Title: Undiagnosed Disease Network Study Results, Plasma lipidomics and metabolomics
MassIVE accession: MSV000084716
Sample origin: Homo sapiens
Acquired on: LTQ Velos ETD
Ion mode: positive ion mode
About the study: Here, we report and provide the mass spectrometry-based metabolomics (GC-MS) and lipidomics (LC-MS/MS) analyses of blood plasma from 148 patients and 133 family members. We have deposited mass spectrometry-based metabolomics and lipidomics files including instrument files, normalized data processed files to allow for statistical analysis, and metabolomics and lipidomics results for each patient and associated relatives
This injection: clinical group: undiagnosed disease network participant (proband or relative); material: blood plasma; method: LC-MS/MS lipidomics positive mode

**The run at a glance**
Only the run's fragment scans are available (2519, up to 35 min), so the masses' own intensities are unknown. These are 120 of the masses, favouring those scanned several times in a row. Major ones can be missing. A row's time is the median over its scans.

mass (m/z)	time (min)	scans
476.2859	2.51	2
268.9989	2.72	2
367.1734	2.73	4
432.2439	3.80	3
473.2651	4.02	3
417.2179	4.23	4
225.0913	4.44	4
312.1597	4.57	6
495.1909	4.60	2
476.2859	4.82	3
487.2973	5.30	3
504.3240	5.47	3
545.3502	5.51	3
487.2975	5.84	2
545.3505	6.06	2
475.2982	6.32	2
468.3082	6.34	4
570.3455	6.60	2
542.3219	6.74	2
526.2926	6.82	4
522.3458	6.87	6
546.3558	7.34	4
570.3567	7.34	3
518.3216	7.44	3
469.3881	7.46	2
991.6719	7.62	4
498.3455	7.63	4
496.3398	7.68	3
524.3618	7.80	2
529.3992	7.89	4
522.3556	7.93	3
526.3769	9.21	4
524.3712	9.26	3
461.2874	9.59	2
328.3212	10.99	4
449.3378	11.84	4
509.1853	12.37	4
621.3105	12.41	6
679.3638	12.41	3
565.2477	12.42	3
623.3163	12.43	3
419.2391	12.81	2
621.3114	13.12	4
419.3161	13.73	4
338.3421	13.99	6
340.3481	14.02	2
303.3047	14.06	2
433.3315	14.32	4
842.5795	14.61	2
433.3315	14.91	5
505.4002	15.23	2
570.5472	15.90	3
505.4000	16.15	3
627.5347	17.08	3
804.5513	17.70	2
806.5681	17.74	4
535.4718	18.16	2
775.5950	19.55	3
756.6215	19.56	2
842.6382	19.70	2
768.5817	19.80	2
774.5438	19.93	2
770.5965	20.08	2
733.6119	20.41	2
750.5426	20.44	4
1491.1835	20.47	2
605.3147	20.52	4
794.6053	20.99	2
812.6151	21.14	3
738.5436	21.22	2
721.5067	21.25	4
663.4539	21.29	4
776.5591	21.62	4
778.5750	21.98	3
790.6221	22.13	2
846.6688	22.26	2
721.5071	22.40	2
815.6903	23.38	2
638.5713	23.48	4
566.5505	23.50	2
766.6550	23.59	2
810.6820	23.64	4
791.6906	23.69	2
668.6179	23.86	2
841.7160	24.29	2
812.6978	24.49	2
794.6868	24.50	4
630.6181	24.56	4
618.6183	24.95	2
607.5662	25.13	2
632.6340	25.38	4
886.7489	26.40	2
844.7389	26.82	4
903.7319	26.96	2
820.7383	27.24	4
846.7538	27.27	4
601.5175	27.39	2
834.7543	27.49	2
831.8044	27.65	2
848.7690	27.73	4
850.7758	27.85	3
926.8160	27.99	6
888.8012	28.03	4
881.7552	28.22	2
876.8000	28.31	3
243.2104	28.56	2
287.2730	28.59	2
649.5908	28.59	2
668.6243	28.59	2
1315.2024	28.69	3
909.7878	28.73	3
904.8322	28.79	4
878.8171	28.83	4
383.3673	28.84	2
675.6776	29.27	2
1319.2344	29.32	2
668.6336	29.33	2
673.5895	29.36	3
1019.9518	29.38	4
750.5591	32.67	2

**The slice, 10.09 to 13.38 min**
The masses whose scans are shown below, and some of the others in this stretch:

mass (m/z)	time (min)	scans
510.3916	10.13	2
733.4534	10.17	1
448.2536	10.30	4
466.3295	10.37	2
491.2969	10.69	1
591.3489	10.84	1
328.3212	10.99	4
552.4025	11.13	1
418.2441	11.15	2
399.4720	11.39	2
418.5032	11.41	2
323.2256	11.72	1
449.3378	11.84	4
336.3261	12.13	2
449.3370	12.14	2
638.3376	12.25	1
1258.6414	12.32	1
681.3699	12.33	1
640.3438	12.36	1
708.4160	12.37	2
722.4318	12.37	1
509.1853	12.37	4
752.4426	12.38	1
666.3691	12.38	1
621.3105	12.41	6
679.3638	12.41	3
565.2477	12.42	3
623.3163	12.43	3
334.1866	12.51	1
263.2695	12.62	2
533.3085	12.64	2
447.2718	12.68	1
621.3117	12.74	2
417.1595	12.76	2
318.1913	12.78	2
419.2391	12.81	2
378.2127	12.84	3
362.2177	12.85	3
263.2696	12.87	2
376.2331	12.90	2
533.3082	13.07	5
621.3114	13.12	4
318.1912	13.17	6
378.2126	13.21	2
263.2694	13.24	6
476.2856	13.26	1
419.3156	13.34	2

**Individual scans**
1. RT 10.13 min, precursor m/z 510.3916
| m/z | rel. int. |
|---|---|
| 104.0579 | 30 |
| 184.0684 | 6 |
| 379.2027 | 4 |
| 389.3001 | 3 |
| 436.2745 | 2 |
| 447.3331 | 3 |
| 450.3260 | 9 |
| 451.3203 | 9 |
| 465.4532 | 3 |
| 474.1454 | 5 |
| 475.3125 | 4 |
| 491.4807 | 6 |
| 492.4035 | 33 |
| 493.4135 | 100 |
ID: Tentative composition C26H57NO6P+.

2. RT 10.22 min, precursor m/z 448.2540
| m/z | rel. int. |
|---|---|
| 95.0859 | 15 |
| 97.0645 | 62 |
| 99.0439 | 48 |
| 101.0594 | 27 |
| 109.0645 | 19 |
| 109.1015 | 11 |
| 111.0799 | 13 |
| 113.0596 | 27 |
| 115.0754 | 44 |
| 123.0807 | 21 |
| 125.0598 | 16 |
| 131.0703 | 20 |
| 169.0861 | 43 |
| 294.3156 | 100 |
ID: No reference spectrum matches. No formula scored well. Low-mass fragments fit 131.0703 C6H11O3+, 125.0598 C7H9O2+, 123.0807 C8H11O+, 115.0754 C6H11O2+, 113.0596 C6H9O2+.

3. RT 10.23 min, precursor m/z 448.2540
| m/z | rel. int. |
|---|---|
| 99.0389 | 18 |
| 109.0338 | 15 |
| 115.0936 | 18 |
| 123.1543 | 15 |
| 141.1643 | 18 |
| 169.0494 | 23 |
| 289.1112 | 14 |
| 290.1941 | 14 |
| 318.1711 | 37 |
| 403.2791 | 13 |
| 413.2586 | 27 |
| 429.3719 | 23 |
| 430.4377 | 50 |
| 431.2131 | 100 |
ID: Fragment formulas: 318.1711 C18H24NO4+, 169.0494 C8H9O4+, 141.1643 C10H21+. Tentative composition C21H38NO9+.

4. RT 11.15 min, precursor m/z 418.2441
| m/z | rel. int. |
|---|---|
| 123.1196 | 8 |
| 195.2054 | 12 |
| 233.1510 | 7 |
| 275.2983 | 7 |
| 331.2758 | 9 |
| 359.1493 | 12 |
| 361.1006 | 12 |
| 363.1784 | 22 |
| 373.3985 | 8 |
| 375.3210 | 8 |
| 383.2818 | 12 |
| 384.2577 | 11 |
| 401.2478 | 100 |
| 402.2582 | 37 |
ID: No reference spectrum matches. No formula scored well. Mass differences fit H2S to 384.2577.

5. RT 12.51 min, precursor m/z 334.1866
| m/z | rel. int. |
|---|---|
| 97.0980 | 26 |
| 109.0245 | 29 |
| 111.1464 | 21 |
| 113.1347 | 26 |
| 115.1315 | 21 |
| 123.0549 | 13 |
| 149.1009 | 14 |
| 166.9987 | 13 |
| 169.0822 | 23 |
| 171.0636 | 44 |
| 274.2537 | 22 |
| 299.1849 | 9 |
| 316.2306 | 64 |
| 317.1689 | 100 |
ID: Tentative composition C15H28NO7+. A better scan would help confirm this.

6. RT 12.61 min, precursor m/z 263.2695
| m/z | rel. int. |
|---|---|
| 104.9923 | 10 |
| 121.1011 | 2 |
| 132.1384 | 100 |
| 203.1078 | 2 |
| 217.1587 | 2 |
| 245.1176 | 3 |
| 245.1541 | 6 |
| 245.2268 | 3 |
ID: Tentative composition C14H35N2O2+. Estimated probability 0.74.

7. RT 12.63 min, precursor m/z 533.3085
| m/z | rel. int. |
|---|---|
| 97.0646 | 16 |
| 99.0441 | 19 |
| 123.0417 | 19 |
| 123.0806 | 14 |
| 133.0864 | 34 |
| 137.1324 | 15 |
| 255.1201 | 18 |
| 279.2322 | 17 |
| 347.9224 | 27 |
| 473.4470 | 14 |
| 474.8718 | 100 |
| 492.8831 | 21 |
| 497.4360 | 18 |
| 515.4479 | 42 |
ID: Tentative composition C28H46NaO8+.

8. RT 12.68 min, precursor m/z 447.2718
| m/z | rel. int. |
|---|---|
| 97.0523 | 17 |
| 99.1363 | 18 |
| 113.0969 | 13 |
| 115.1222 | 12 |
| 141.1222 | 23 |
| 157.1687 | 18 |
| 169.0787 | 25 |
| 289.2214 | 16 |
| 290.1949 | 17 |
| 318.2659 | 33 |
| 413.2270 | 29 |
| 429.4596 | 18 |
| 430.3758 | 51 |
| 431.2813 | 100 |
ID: Tentative composition C24H40NaO6+. Much of the strong signal is not assigned to this ion.

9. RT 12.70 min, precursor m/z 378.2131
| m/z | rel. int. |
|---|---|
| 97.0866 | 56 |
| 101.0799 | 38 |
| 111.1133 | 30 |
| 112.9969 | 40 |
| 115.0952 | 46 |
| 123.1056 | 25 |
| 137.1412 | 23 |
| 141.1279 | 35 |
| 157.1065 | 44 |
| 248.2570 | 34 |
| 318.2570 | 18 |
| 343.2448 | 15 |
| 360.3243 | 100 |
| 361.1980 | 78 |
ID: Tentative composition C17H32NO8+. A better scan would help confirm this.

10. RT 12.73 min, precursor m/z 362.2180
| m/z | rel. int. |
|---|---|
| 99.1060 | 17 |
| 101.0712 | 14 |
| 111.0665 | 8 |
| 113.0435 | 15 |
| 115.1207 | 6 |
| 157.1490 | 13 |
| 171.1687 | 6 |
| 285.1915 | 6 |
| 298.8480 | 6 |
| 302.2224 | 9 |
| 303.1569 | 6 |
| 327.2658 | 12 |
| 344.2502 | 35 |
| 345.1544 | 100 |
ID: Tentative composition C17H32NO7+. A better scan would help confirm this.

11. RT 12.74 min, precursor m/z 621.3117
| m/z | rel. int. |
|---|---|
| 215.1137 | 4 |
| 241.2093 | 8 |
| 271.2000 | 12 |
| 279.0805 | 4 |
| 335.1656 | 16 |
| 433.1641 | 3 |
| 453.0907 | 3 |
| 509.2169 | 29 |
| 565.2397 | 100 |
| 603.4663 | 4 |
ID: Composition C33H51O7P2+; not identified further. A better scan would help confirm this.

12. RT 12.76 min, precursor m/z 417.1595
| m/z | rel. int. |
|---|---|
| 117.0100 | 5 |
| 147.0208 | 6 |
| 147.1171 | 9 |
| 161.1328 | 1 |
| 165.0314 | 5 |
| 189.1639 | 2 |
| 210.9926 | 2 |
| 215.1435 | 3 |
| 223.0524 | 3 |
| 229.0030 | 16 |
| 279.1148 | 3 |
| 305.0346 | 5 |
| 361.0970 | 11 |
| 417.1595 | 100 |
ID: Likely formula C19H30O6P2 ([M+H]+, ion C19H31O6P2+). Estimated probability 0.81.
Structure candidates for C19H30O6P2 [M+H]+, most likely first:
- CC(C)(C)c1ccc(OP2OCC3(COP(O)OC3)CO2)c(C(C)(C)C)c1 0.51
- none of these 0.49

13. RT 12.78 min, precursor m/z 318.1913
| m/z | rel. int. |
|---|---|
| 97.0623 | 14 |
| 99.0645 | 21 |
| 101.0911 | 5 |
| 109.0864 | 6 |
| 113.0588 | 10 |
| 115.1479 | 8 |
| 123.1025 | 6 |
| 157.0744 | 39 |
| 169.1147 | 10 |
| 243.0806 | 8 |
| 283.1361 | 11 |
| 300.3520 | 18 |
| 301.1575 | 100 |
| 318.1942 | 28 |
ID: Composition C15H28NO6+; not identified further. A better scan would help confirm this. Much of the strong signal is not assigned to this ion.

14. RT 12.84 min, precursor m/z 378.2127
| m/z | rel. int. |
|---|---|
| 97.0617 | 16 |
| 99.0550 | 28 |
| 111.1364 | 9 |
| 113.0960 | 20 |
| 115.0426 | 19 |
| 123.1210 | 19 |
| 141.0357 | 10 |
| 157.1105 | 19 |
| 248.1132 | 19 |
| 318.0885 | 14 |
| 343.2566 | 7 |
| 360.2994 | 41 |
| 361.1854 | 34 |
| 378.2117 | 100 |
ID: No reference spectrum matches. No formula scored well. Mass differences fit NH3 to 361.1854. Low-mass fragments fit 113.0960 C7H13O+, 99.0550 C4H7N2O+.

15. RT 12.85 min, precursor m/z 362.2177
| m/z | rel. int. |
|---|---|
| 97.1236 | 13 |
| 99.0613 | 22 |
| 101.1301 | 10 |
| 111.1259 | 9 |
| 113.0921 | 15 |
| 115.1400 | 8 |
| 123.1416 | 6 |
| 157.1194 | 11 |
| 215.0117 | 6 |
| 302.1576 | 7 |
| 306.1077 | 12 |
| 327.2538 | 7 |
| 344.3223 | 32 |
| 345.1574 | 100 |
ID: Composition C17H32NO7+; not identified further. A better scan would help confirm this.

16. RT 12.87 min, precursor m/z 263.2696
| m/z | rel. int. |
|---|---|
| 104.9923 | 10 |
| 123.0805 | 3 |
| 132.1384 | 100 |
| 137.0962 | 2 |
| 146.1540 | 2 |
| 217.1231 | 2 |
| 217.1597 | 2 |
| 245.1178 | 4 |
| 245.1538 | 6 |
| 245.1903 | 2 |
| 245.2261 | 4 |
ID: Tentative composition C14H35N2O2+. Estimated probability 0.74.

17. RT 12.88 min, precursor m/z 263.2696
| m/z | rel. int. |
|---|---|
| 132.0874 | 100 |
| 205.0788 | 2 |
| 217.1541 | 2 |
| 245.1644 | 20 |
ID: Tentative composition C14H35N2O2+. A better scan would help confirm this. Much of the strong signal is not assigned to this ion.

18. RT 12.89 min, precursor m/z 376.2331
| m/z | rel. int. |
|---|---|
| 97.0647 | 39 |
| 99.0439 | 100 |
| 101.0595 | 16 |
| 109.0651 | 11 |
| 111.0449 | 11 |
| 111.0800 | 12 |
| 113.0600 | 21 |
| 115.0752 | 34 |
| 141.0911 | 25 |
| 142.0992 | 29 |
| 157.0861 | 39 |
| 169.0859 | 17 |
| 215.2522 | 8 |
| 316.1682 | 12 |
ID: Tentative composition C18H34NO7+. The call may need more than this one scan. Estimated probability 0.64.

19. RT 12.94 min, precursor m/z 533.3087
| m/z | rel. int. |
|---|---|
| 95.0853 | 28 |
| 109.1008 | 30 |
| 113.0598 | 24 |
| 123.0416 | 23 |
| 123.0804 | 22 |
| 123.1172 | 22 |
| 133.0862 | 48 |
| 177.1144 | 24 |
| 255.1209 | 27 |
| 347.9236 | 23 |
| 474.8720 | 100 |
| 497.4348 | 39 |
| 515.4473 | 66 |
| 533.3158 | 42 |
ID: Tentative composition C30H45O8+. A better scan would help confirm this.

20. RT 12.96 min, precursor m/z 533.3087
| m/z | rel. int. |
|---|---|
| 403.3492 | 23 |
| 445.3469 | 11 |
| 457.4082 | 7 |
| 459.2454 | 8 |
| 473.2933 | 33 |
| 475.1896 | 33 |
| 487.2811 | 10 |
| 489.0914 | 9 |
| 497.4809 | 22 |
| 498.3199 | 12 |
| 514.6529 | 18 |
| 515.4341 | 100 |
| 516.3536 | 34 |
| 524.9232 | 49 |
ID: Tentative composition C28H46NaO8+. A better scan would help confirm this.

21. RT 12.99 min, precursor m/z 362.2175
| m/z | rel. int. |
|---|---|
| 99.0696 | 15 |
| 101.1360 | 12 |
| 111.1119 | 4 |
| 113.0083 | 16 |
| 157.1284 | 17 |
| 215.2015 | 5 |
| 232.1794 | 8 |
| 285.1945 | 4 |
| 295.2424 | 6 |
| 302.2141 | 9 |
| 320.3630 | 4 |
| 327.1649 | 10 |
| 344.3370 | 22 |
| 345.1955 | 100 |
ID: Composition C17H32NO7+; not identified further. A better scan would help confirm this.

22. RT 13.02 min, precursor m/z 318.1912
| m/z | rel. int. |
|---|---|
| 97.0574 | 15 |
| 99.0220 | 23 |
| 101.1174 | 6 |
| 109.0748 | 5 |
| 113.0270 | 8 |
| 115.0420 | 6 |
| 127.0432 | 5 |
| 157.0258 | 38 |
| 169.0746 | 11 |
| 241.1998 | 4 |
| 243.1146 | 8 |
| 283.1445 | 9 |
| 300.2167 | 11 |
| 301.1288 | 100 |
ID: Composition C15H28NO6+; not identified further. A better scan would help confirm this. Much of the strong signal is not assigned to this ion.

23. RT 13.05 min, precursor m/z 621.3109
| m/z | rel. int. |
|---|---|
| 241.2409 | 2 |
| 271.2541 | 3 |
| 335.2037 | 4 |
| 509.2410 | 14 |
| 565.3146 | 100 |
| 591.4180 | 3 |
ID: Composition C33H51O7P2+; not identified further. A better scan would help confirm this.

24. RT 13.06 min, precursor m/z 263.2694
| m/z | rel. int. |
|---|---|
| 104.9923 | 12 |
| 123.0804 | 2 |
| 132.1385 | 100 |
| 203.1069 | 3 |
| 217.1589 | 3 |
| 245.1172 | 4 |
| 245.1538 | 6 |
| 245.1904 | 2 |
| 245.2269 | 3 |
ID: Tentative composition C14H35N2O2+. Estimated probability 0.74.

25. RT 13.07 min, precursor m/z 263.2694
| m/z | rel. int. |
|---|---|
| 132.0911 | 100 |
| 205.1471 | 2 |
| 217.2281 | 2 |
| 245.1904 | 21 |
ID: Tentative composition C14H35N2O2+. A better scan would help confirm this. Much of the strong signal is not assigned to this ion.

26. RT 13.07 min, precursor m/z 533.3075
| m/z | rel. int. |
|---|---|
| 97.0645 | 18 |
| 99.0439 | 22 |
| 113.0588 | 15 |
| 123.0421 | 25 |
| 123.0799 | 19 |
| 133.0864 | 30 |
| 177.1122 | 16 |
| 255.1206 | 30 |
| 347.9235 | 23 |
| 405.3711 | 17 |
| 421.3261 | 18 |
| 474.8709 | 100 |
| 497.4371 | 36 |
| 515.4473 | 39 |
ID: Tentative composition C28H46NaO8+. A better scan would help confirm this.

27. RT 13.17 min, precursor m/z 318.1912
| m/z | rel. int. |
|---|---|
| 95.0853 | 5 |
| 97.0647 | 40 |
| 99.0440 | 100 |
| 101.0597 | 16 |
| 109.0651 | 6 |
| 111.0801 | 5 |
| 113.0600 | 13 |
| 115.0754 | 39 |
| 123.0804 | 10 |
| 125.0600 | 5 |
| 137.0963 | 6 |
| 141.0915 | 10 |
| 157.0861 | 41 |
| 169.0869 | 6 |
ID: Likely formula C15H24O6 ([M+NH4]+, ion C15H28NO6+). Estimated probability 0.88.
Structure candidates for C15H24O6 [M+NH4]+, most likely first:
- CC=COC1C(C2COC(C)(C)O2)OC2OC(C)(C)OC21 0.11
- none of these 0.89

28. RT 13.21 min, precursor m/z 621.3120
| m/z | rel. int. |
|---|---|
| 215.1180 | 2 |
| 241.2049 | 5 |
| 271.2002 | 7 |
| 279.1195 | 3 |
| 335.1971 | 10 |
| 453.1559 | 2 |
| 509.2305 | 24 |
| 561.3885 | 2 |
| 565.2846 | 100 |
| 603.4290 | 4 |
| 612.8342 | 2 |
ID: Likely formula C33H50O7P2 ([M+H]+, ion C33H51O7P2+). Estimated probability 0.89. Class: Benzene and substituted derivatives. A better scan would help confirm this.
Structure candidates for C33H50O7P2 [M+H]+, most likely first:
- CC(C)(C)c1ccc(OP2OCC3(CO2)COP(=O)(Oc2ccc(C(C)(C)C)cc2C(C)(C)C)OC3)c(C(C)(C)C)c1 0.29
- CC(C)(C)c1ccc(OP2(=O)OCC3(CO2)COP(=O)(c2ccc(C(C)(C)C)cc2C(C)(C)C)OC3)c(C(C)(C)C)c1 (in silico) 0.03
- none of these 0.68

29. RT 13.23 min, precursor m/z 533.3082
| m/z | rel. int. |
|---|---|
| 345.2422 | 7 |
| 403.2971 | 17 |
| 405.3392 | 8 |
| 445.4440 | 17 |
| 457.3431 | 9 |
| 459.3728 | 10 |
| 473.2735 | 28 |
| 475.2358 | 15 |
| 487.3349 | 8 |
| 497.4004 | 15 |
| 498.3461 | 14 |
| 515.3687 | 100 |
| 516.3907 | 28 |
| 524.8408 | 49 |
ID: Tentative composition C28H46NaO8+. A better scan would help confirm this.

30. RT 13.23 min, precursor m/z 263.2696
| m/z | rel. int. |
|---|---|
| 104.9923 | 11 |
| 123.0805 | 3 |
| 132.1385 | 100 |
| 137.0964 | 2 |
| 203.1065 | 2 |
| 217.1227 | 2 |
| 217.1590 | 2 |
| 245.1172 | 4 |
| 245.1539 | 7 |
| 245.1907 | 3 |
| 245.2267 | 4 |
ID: Tentative composition C14H35N2O2+. Estimated probability 0.74.

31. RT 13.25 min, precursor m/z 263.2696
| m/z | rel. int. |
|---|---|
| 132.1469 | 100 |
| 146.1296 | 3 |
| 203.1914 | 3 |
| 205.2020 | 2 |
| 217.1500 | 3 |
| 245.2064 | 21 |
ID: Tentative composition C14H35N2O2+. A better scan would help confirm this. Much of the strong signal is not assigned to this ion.

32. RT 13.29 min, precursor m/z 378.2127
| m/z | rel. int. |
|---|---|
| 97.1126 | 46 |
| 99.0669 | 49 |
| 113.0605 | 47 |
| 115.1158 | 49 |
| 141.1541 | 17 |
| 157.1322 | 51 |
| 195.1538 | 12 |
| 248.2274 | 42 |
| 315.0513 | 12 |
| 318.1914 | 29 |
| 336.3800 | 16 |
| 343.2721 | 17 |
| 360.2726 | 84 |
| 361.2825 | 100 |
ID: Tentative composition C17H32NO8+. A better scan would help confirm this.

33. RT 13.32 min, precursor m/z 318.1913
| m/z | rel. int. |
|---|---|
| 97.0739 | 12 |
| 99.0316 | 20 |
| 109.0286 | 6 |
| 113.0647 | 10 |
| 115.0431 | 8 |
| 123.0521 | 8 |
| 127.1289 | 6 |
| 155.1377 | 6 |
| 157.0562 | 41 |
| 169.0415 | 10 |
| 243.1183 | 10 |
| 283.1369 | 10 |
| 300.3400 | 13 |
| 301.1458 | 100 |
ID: Composition C15H28NO6+; not identified further. A better scan would help confirm this. Much of the strong signal is not assigned to this ion.

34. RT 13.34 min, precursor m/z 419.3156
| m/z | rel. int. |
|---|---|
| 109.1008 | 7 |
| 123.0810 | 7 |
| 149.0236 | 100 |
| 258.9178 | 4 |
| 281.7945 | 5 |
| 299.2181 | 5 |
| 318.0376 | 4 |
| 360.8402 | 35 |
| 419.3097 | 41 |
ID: Assigned ions: 149.0236 C8H5O3+, 123.0810 C8H11O+, 109.1008 C8H13+. Likely formula C26H42O4 ([M+H]+, ion C26H43O4+). Estimated probability 0.86.

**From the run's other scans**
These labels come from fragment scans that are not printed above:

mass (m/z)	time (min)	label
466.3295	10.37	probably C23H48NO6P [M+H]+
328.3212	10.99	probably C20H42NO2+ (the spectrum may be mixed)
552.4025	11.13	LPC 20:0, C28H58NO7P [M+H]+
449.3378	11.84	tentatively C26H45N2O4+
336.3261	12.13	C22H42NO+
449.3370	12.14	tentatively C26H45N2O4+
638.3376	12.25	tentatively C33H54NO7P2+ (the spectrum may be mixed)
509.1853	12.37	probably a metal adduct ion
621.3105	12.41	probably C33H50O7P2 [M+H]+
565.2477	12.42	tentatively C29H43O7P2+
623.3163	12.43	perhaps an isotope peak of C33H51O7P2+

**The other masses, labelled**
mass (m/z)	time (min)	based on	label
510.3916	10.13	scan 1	tentatively C26H57NO6P+
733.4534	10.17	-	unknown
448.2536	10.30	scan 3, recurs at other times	tentatively C21H38NO9+ (perhaps background, or a peak's tail)
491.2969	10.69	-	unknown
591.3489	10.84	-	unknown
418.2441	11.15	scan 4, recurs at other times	unknown (perhaps background, or a peak's tail)
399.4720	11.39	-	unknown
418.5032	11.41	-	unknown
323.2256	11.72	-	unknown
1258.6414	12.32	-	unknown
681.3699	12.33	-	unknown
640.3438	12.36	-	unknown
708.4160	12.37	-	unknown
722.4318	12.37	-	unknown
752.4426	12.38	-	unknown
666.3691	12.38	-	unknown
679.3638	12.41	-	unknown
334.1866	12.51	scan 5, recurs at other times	tentatively C15H28NO7+ (perhaps background, or a peak's tail)
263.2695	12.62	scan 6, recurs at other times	tentatively C14H35N2O2+ (perhaps background, or a peak's tail)
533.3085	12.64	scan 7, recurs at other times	tentatively C28H46NaO8+ (perhaps background, or a peak's tail)
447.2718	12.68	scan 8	tentatively C24H40NaO6+ (the spectrum may be mixed)
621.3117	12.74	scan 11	probably C33H51O7P2+
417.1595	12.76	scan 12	probably C19H30O6P2 [M+H]+
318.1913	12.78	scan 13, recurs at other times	probably C15H28NO6+ (the spectrum may be mixed) (perhaps background, or a peak's tail)
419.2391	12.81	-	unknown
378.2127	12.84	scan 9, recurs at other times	tentatively C17H32NO8+ (perhaps background, or a peak's tail)
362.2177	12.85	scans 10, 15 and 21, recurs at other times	tentatively C17H32NO7+ (perhaps background, or a peak's tail)
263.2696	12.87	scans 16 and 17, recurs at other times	tentatively C14H35N2O2+ (perhaps background, or a peak's tail)
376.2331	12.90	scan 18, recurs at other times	tentatively C18H34NO7+ (perhaps background, or a peak's tail)
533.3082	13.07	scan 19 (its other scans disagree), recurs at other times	tentatively C30H45O8+ (perhaps background, or a peak's tail)
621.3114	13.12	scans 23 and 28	probably C33H50O7P2 [M+H]+
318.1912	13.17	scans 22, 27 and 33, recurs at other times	probably C15H24O6 [M+NH4]+ (perhaps background, or a peak's tail)
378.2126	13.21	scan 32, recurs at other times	tentatively C17H32NO8+ (perhaps background, or a peak's tail)
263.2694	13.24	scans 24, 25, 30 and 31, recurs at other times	tentatively C14H35N2O2+ (perhaps background, or a peak's tail)
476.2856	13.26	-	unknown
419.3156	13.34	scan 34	probably C26H42O4 [M+H]+